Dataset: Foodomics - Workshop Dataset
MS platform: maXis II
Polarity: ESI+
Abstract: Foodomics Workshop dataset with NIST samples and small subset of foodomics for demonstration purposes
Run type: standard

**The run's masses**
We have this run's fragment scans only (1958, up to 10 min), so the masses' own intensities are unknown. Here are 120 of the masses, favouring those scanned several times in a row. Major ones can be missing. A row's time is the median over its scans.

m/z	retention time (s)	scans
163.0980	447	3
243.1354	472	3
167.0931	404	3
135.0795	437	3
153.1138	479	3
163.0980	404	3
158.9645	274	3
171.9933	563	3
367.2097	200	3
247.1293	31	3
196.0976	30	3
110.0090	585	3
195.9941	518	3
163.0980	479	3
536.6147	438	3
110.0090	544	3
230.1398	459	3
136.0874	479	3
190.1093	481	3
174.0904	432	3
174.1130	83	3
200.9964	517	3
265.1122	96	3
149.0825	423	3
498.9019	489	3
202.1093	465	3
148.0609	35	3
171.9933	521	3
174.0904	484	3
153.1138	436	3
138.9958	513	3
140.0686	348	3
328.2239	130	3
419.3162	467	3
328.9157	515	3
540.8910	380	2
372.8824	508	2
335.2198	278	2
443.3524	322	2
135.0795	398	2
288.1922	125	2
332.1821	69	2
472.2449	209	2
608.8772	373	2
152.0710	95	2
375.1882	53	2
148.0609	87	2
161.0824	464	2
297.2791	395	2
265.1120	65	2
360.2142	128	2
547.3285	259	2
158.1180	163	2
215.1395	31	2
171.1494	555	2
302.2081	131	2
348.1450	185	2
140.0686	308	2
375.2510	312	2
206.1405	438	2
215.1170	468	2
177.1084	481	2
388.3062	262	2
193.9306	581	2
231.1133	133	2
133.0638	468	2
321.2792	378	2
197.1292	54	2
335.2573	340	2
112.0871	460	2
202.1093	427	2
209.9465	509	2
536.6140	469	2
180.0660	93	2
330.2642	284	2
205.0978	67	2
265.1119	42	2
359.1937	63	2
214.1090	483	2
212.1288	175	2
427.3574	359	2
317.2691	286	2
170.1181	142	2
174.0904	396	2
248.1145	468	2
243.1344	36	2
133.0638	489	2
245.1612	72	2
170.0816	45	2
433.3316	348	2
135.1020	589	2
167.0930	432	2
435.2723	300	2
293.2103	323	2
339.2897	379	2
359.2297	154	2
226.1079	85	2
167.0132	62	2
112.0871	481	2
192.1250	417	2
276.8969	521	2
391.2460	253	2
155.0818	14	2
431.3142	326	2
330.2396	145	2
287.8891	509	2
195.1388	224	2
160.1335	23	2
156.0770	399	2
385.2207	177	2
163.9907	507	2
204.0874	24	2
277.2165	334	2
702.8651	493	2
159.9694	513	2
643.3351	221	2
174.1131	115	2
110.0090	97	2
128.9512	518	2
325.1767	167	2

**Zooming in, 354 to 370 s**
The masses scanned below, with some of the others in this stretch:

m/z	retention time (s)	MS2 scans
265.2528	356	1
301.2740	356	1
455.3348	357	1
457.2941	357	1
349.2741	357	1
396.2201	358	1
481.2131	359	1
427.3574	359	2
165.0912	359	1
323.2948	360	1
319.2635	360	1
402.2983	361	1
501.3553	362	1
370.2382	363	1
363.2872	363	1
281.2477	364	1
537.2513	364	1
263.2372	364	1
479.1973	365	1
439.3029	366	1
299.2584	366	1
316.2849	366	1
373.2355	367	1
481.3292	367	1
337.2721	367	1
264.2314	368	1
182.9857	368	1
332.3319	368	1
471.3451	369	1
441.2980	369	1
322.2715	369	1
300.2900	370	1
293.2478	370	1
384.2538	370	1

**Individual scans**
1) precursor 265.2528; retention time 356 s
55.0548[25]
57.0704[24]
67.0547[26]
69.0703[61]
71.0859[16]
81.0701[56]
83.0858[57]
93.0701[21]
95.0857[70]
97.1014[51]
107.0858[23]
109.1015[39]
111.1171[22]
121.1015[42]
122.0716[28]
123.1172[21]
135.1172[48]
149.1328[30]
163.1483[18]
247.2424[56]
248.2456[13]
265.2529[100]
Composition C18H33O+; not identified further. (p = 1.00). Likely class: Fatty Acyls.
Peak assignments: 265.2529: C18H33O+ (precursor) | 247.2424: C18H31+ (loss of H2O) | 163.1483: C12H19+ | 149.1328: C11H17+ | 135.1172: C10H15+ | 123.1172: C9H15+ | 121.1015: C9H13+ | 111.1171: C8H15+ | 109.1015: C8H13+ | 107.0858: C8H11+ | 97.1014: C7H13+ | 95.0857: C7H11+ | 93.0701: C7H9+ | 83.0858: C6H11+ | 81.0701: C6H9+ | 71.0859: C5H11+ | 69.0703: C5H9+ | 67.0547: C5H7+ | 57.0704: C4H9+ | 55.0548: C4H7+

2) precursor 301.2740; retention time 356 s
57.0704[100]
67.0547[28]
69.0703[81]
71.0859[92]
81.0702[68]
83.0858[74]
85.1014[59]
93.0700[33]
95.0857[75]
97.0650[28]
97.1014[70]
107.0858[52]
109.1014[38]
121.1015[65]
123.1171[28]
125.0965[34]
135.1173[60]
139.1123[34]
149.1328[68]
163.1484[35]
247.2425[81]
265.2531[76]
Level 3: related to the [M+H]+ ion of 16-hydroxypalmitic acid, O=C(O)CCCCCCCCCCCCCCCO, with +C2H4 (+28.0313 Da). Formula C18H36O3, [M+H]+. Likely change: C2H4 more (chain two carbons longer, or two methyls).
Peak assignments: 265.2531: C18H33O+ (loss of 2 H2O) | 247.2425: C18H31+ (loss of 3 H2O) | 163.1484: C12H19+ | 149.1328: C11H17+ | 139.1123: C9H15O+ | 135.1173: C10H15+ | 125.0965: C8H13O+ | 123.1171: C9H15+ | 121.1015: C9H13+ | 109.1014: C8H13+ | 107.0858: C8H11+ | 97.1014: C7H13+ | 97.0650: C6H9O+ | 95.0857: C7H11+ | 93.0700: C7H9+ | 85.1014: C6H13+ | 83.0858: C6H11+ | 81.0702: C6H9+ | 71.0859: C5H11+ | 69.0703: C5H9+ | 67.0547: C5H7+ | 57.0704: C4H9+

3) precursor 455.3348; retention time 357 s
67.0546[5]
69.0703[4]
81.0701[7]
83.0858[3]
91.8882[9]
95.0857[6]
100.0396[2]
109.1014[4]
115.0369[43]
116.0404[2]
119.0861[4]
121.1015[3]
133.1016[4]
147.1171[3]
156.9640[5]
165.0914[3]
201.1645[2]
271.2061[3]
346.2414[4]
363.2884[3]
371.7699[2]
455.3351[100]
Tentative composition C24H48NaO6+. (p = 0.53).
Peak assignments: 455.3351: C24H48NaO6+ (precursor) | 363.2884: C21H40NaO3+ (loss of C3H8O3) | 201.1645: C15H21+ | 165.0914: C10H13O2+ | 147.1171: C11H15+ | 133.1016: C10H13+ | 121.1015: C9H13+ | 119.0861: C9H11+ | 115.0369: C3H8NaO3+ | 109.1014: C8H13+ | 95.0857: C7H11+ | 83.0858: C6H11+ | 81.0701: C6H9+ | 69.0703: C5H9+ | 67.0546: C5H7+

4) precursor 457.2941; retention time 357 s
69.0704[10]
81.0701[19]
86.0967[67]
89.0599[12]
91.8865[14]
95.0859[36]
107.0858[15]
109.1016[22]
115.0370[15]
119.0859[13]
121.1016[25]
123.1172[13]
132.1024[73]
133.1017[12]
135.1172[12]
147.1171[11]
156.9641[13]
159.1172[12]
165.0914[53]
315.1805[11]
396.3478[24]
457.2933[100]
Fragments with one fitting formula: 159.1172 C12H15+, 147.1171 C11H15+, 135.1172 C10H15+, 133.1017 C10H13+, 132.1024 C6H14NO2+, 123.1172 C9H15+, 121.1016 C9H13+, 119.0859 C9H11+, 109.1016 C8H13+, 107.0858 C8H11+, 95.0859 C7H11+, 89.0599 C4H9O2+, 86.0967 C5H12N+, 81.0701 C6H9+, 69.0704 C5H9+.

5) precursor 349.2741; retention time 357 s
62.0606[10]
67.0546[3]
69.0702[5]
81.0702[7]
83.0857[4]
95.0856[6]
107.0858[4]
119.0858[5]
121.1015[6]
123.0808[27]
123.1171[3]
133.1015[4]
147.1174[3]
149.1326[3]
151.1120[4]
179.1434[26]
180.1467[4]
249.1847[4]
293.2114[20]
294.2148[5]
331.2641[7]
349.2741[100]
[M+H]+ of C22H36O3; a weak lead is 12,15-Epoxy-13,14-dimethyleicosa-10,12,14-trienoic acid, CCCCCc1oc(C=CCCCCCCCCC(=O)O)c(C)c1C or something close to it. (p = 0.50).
Peak assignments: 349.2741: C22H37O3+ (precursor) | 331.2641: C22H35O2+ (loss of H2O) | 293.2114: C18H29O3+ (loss of C4H8) | 249.1847: C16H25O2+ | 179.1434: C12H19O+ | 151.1120: C10H15O+ | 149.1326: C11H17+ | 147.1174: C11H15+ | 133.1015: C10H13+ | 123.1171: C9H15+ | 123.0808: C8H11O+ | 121.1015: C9H13+ | 119.0858: C9H11+ | 107.0858: C8H11+ | 95.0856: C7H11+ | 83.0857: C6H11+ | 81.0702: C6H9+ | 69.0702: C5H9+ | 67.0546: C5H7+
Candidates for C22H36O3 [M+H]+, with the chance of each: 12,15-Epoxy-13,14-dimethyleicosa-10,12,14-trienoic acid, CCCCCc1oc(C=CCCCCCCCCC(=O)O)c(C)c1C (41%) | CCCCCC=CCC=CC=C(O)C1CC1CCCCCCC(=O)O (3%) | not listed (56%)

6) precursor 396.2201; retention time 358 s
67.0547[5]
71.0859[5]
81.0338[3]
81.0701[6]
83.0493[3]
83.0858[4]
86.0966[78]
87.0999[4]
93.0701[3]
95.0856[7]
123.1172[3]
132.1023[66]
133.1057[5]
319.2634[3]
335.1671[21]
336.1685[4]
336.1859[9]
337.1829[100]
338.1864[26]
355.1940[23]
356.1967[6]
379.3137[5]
Fragments with one fitting formula: 132.1023 C6H14NO2+, 95.0856 C7H11+, 86.0966 C5H12N+, 81.0701 C6H9+. Tentative formulas, best first: C21H34NO4S+, score 0.20.

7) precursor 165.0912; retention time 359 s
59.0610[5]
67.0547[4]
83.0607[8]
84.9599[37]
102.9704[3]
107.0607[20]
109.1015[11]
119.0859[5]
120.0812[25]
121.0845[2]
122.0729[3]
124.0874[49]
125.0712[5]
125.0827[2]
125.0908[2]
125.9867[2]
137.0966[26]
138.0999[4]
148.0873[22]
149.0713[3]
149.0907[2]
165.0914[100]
Losses from the precursor: CO to 137.0966, CH2O2 to 119.0859. Fragments with one fitting formula: 148.0873 C8H10N3+, 137.0966 C9H13O+, 125.0712 C6H9N2O+, 124.0874 C6H10N3+, 120.0812 C8H10N+, 119.0859 C9H11+, 109.1015 C8H13+, 107.0607 C6H7N2+, 67.0547 C5H7+, 59.0610 C2H7N2+.

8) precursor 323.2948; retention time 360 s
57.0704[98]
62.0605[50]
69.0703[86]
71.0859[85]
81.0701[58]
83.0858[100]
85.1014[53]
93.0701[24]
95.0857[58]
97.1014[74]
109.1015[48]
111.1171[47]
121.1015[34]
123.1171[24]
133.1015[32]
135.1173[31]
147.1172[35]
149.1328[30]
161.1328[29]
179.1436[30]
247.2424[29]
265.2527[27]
Composition C21H39O2+; not identified further. (p = 1.00).
Peak assignments: 265.2527: C18H33O+ (loss of C3H6O) | 247.2424: C18H31+ (loss of C3H8O2) | 179.1436: C12H19O+ | 161.1328: C12H17+ | 149.1328: C11H17+ | 147.1172: C11H15+ | 135.1173: C10H15+ | 133.1015: C10H13+ | 123.1171: C9H15+ | 121.1015: C9H13+ | 111.1171: C8H15+ | 109.1015: C8H13+ | 97.1014: C7H13+ | 95.0857: C7H11+ | 93.0701: C7H9+ | 85.1014: C6H13+ | 83.0858: C6H11+ | 81.0701: C6H9+ | 71.0859: C5H11+ | 69.0703: C5H9+ | 57.0704: C4H9+

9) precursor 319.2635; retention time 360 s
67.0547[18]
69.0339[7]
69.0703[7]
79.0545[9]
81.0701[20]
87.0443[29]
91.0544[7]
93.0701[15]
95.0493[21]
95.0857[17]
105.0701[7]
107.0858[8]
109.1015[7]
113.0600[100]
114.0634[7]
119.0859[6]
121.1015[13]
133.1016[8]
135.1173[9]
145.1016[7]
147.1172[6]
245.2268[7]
Composition C21H35O2+; not identified further. (p = 1.00).
Peak assignments: 245.2268: C18H29+ (loss of C3H6O2) | 147.1172: C11H15+ | 145.1016: C11H13+ | 135.1173: C10H15+ | 133.1016: C10H13+ | 121.1015: C9H13+ | 119.0859: C9H11+ | 113.0600: C6H9O2+ | 109.1015: C8H13+ | 107.0858: C8H11+ | 105.0701: C8H9+ | 95.0857: C7H11+ | 95.0493: C6H7O+ | 93.0701: C7H9+ | 91.0544: C7H7+ | 87.0443: C4H7O2+ | 81.0701: C6H9+ | 79.0545: C6H7+ | 69.0703: C5H9+ | 69.0339: C4H5O+ | 67.0547: C5H7+

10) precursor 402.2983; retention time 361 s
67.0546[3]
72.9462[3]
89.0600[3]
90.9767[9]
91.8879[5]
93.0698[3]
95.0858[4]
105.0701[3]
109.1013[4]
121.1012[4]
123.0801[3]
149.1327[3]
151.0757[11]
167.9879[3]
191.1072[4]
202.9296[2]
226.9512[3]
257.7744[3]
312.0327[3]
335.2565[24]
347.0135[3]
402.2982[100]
Fragments with one fitting formula: 149.1327 C11H17+, 121.1012 C9H13+, 109.1013 C8H13+, 105.0701 C8H9+, 95.0858 C7H11+, 93.0698 C7H9+, 89.0600 C4H9O2+, 67.0546 C5H7+.

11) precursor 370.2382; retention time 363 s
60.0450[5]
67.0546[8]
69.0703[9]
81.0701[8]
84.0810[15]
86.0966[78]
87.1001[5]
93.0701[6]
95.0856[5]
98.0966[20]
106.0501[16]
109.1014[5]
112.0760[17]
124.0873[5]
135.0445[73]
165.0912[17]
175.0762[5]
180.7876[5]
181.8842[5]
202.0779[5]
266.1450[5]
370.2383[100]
C23H32NO3+; most likely C23H31NO3 as [M+H]+. No structure assigned. (p = 0.88).
Peak assignments: 370.2383: C23H32NO3+ (precursor) | 175.0762: C11H11O2+ | 165.0912: C10H13O2+ | 135.0445: C8H7O2+ | 112.0760: C6H10NO+ | 109.1014: C8H13+ | 106.0501: C3H8NO3+ | 98.0966: C6H12N+ | 95.0856: C7H11+ | 93.0701: C7H9+ | 86.0966: C5H12N+ | 84.0810: C5H10N+ | 81.0701: C6H9+ | 69.0703: C5H9+ | 67.0546: C5H7+ | 60.0450: C2H6NO+
Candidates for C23H31NO3 [M+H]+, with the chance of each: O=C(C=CC=CCCCCCCc1ccc2c(c1)OCO2)N1CCCCC1 (45%) | not listed (55%)

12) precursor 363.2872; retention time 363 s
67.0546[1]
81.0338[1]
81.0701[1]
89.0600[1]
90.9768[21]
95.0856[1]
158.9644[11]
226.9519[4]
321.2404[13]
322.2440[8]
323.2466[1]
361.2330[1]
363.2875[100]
C21H40NaO3+; most likely C21H40O3 as [M+Na]+. No structure assigned.

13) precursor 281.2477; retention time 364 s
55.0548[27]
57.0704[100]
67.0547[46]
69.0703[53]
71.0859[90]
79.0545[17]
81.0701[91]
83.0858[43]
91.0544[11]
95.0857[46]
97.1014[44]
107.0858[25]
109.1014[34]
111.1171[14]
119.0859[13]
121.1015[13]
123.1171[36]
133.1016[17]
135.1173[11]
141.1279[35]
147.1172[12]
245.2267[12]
Composition C18H33O2+; not identified further. (p = 1.00).
Peak assignments: 245.2267: C18H29+ (loss of 2 H2O) | 147.1172: C11H15+ | 141.1279: C9H17O+ | 135.1173: C10H15+ | 133.1016: C10H13+ | 123.1171: C9H15+ | 121.1015: C9H13+ | 119.0859: C9H11+ | 111.1171: C8H15+ | 109.1014: C8H13+ | 107.0858: C8H11+ | 97.1014: C7H13+ | 95.0857: C7H11+ | 91.0544: C7H7+ | 83.0858: C6H11+ | 81.0701: C6H9+ | 79.0545: C6H7+ | 71.0859: C5H11+ | 69.0703: C5H9+ | 67.0547: C5H7+ | 57.0704: C4H9+ | 55.0548: C4H7+

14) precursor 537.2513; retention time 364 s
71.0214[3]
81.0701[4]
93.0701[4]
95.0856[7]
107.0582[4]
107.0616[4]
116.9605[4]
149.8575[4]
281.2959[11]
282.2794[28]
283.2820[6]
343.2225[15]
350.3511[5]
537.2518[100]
Fragments with one fitting formula: 95.0856 C7H11+, 93.0701 C7H9+, 81.0701 C6H9+.

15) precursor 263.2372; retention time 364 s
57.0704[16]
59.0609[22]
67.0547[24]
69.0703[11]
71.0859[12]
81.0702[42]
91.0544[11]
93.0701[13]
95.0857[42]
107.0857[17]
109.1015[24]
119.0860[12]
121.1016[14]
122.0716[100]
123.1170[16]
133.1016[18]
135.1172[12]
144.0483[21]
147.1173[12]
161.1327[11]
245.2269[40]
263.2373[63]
Composition C18H31O+; not identified further. (p = 1.00).
Peak assignments: 263.2373: C18H31O+ (precursor) | 245.2269: C18H29+ (loss of H2O) | 161.1327: C12H17+ | 147.1173: C11H15+ | 135.1172: C10H15+ | 133.1016: C10H13+ | 123.1170: C9H15+ | 121.1016: C9H13+ | 119.0860: C9H11+ | 109.1015: C8H13+ | 107.0857: C8H11+ | 95.0857: C7H11+ | 93.0701: C7H9+ | 91.0544: C7H7+ | 81.0702: C6H9+ | 71.0859: C5H11+ | 69.0703: C5H9+ | 67.0547: C5H7+ | 57.0704: C4H9+

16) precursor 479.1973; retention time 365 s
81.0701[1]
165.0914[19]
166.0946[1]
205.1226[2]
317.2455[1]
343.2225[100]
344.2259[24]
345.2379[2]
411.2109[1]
Not annotated.

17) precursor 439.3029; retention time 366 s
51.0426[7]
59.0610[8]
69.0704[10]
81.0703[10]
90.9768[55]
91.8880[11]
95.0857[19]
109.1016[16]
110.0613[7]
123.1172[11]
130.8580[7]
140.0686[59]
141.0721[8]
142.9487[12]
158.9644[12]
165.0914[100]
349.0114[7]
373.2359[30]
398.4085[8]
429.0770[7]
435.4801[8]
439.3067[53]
Fragments with one fitting formula: 123.1172 C9H15+, 109.1016 C8H13+, 95.0857 C7H11+, 81.0703 C6H9+, 69.0704 C5H9+, 59.0610 C2H7N2+.

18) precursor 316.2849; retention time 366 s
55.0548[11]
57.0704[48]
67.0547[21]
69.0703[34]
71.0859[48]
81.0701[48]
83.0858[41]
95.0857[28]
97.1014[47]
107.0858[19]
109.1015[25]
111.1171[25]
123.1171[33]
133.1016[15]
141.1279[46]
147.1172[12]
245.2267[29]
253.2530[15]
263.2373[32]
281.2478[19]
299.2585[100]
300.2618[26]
Level 3: related to the [M+NH4]+ ion of Neodihydroprotolichesterinic acid, CC1C(=O)OC(CCCCCCCCCC(C)(C)C)C1C(=O)O, with -CO (-27.9949 Da). Ion C18H38NO3+, neutral C18H34O3. The formula is firmer than the structure.
Peak assignments: 299.2585: C18H35O3+ (loss of NH3) | 281.2478: C18H33O2+ (loss of H2O + NH3) | 263.2373: C18H31O+ (loss of 2 H2O + NH3) | 253.2530: C17H33O+ (loss of CH5NO2) | 245.2267: C18H29+ | 147.1172: C11H15+ | 133.1016: C10H13+ | 123.1171: C9H15+ | 111.1171: C8H15+ | 109.1015: C8H13+ | 107.0858: C8H11+ | 97.1014: C7H13+ | 95.0857: C7H11+ | 83.0858: C6H11+ | 81.0701: C6H9+ | 71.0859: C5H11+ | 69.0703: C5H9+ | 67.0547: C5H7+ | 57.0704: C4H9+ | 55.0548: C4H7+

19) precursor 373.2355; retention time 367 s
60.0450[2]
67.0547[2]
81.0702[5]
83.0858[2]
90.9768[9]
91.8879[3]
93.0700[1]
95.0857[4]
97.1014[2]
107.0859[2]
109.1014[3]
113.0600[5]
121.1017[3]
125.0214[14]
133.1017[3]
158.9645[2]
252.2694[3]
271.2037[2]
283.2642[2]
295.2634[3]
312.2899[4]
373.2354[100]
C21H34NaO4+; most likely C21H34O4 as [M+Na]+. No structure assigned. (p = 0.85).
Peak assignments: 373.2354: C21H34NaO4+ (precursor) | 271.2037: C17H28NaO+ | 133.1017: C10H13+ | 125.0214: C4H6NaO3+ | 121.1017: C9H13+ | 113.0600: C6H9O2+ | 109.1014: C8H13+ | 107.0859: C8H11+ | 97.1014: C7H13+ | 95.0857: C7H11+ | 93.0700: C7H9+ | 83.0858: C6H11+ | 81.0702: C6H9+ | 67.0547: C5H7+

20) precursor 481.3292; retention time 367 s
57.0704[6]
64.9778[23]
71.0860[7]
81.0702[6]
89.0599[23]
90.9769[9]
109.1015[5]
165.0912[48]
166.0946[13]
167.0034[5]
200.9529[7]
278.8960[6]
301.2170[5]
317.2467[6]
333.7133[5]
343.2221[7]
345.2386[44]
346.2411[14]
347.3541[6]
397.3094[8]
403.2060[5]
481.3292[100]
Tentative composition C29H46NaO4+.

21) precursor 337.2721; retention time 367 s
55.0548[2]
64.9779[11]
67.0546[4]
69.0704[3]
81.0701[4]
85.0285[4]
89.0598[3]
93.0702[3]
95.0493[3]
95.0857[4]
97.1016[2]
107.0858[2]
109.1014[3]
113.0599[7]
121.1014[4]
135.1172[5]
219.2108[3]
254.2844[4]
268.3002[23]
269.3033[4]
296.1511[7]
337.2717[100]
Tentative composition C19H38NaO3+. (p = 0.74).
Peak assignments: 337.2717: C19H38NaO3+ (precursor) | 219.2108: C16H27+ | 135.1172: C10H15+ | 121.1014: C9H13+ | 113.0599: C6H9O2+ | 109.1014: C8H13+ | 107.0858: C8H11+ | 97.1016: C7H13+ | 95.0857: C7H11+ | 95.0493: C6H7O+ | 93.0702: C7H9+ | 85.0285: C4H5O2+ | 81.0701: C6H9+ | 69.0704: C5H9+ | 67.0546: C5H7+ | 55.0548: C4H7+

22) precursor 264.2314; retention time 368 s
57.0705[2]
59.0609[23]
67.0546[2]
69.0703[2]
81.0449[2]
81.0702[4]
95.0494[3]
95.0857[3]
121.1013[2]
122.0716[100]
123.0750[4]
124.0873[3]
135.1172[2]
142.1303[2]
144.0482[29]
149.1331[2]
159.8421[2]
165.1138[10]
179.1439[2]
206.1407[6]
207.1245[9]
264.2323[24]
Fragments with one fitting formula: 59.0609 C2H7N2+.

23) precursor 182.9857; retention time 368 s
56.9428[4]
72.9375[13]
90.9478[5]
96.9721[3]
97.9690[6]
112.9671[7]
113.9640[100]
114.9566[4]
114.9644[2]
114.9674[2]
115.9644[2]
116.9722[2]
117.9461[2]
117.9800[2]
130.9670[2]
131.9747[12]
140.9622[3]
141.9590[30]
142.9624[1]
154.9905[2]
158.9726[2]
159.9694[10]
Likely inorganic or metal-containing ion. (p = 0.80)

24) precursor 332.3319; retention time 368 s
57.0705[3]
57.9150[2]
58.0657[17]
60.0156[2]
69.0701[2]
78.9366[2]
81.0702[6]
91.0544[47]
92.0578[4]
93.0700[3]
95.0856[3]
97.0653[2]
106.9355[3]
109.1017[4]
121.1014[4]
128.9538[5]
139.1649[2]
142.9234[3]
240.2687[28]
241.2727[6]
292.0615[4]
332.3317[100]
[M]+ of C23H42N: Benzyl-dimethyl-tetradecylammonium, CCCCCCCCCCCCCC[N+](C)(C)Cc1ccccc1, or an isomer much like it. (p = 0.93).
Peak assignments: 332.3317: C23H42N+ (precursor) | 240.2687: C16H34N+ (loss of C7H8) | 121.1014: C9H13+ | 109.1017: C8H13+ | 95.0856: C7H11+ | 93.0700: C7H9+ | 91.0544: C7H7+ | 81.0702: C6H9+ | 69.0701: C5H9+ | 58.0657: C3H8N+ | 57.0705: C4H9+

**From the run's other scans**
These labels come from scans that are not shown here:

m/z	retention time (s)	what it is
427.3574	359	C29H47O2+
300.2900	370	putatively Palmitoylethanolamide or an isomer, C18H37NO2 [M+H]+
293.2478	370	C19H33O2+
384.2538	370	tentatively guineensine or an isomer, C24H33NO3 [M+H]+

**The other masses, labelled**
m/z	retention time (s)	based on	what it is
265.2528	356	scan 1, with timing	probably [M+H-2H2O]+ of the molecule that gives 301.2740 (C18H36O3)
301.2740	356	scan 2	probably C18H36O3 [M+H]+
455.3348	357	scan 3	tentatively C24H48NaO6+
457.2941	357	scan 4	unknown
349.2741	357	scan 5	tentatively 12,15-Epoxy-13,14-dimethyleicosa-10,12,14-trienoic acid or an isomer, C22H36O3 [M+H]+
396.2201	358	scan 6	unknown
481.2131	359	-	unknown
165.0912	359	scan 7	unknown
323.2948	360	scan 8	C21H39O2+
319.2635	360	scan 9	C21H35O2+
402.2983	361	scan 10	unknown
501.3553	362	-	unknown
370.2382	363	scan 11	probably C23H31NO3 [M+H]+
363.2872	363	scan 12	probably C21H40O3 [M+Na]+
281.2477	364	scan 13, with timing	probably [M+H-H2O]+ of the molecule that gives 316.2849 (C18H34O3)
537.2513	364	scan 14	unknown
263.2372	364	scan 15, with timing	probably [M+H-2H2O]+ of the molecule that gives 316.2849 (C18H34O3)
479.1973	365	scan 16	unknown
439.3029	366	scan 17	unknown
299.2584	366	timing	probably [M+H]+ of the molecule that gives 316.2849 (C18H34O3)
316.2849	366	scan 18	probably C18H34O3 [M+NH4]+
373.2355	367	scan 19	probably C21H34O4 [M+Na]+
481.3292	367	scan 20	tentatively C29H46NaO4+
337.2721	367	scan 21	tentatively C19H38NaO3+
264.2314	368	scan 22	unknown
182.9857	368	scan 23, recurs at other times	probably an inorganic or metal-containing ion (perhaps background, or a peak's tail)
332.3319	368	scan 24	Benzyl-dimethyl-tetradecylammonium or an isomer, C23H42N [M]+, usually a lab contaminant
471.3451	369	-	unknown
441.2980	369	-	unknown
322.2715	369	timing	probably [M+Na]+ of the molecule that gives 300.2900 (putatively Palmitoylethanolamide or an isomer)

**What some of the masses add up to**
- At 356 s, 2 masses probably come from one molecule, C18H36O3: 301.2740 [M+H]+ and 265.2528 [M+H-2H2O]+.
- At 366 s, 4 masses probably come from one molecule, C18H34O3: 316.2849 [M+NH4]+, 299.2584 [M+H]+, 281.2477 [M+H-H2O]+ and 263.2372 [M+H-2H2O]+.
- At 370 s, 2 masses probably come from one molecule, putatively Palmitoylethanolamide or an isomer (C18H37NO2): 300.2900 [M+H]+ and 322.2715 [M+Na]+.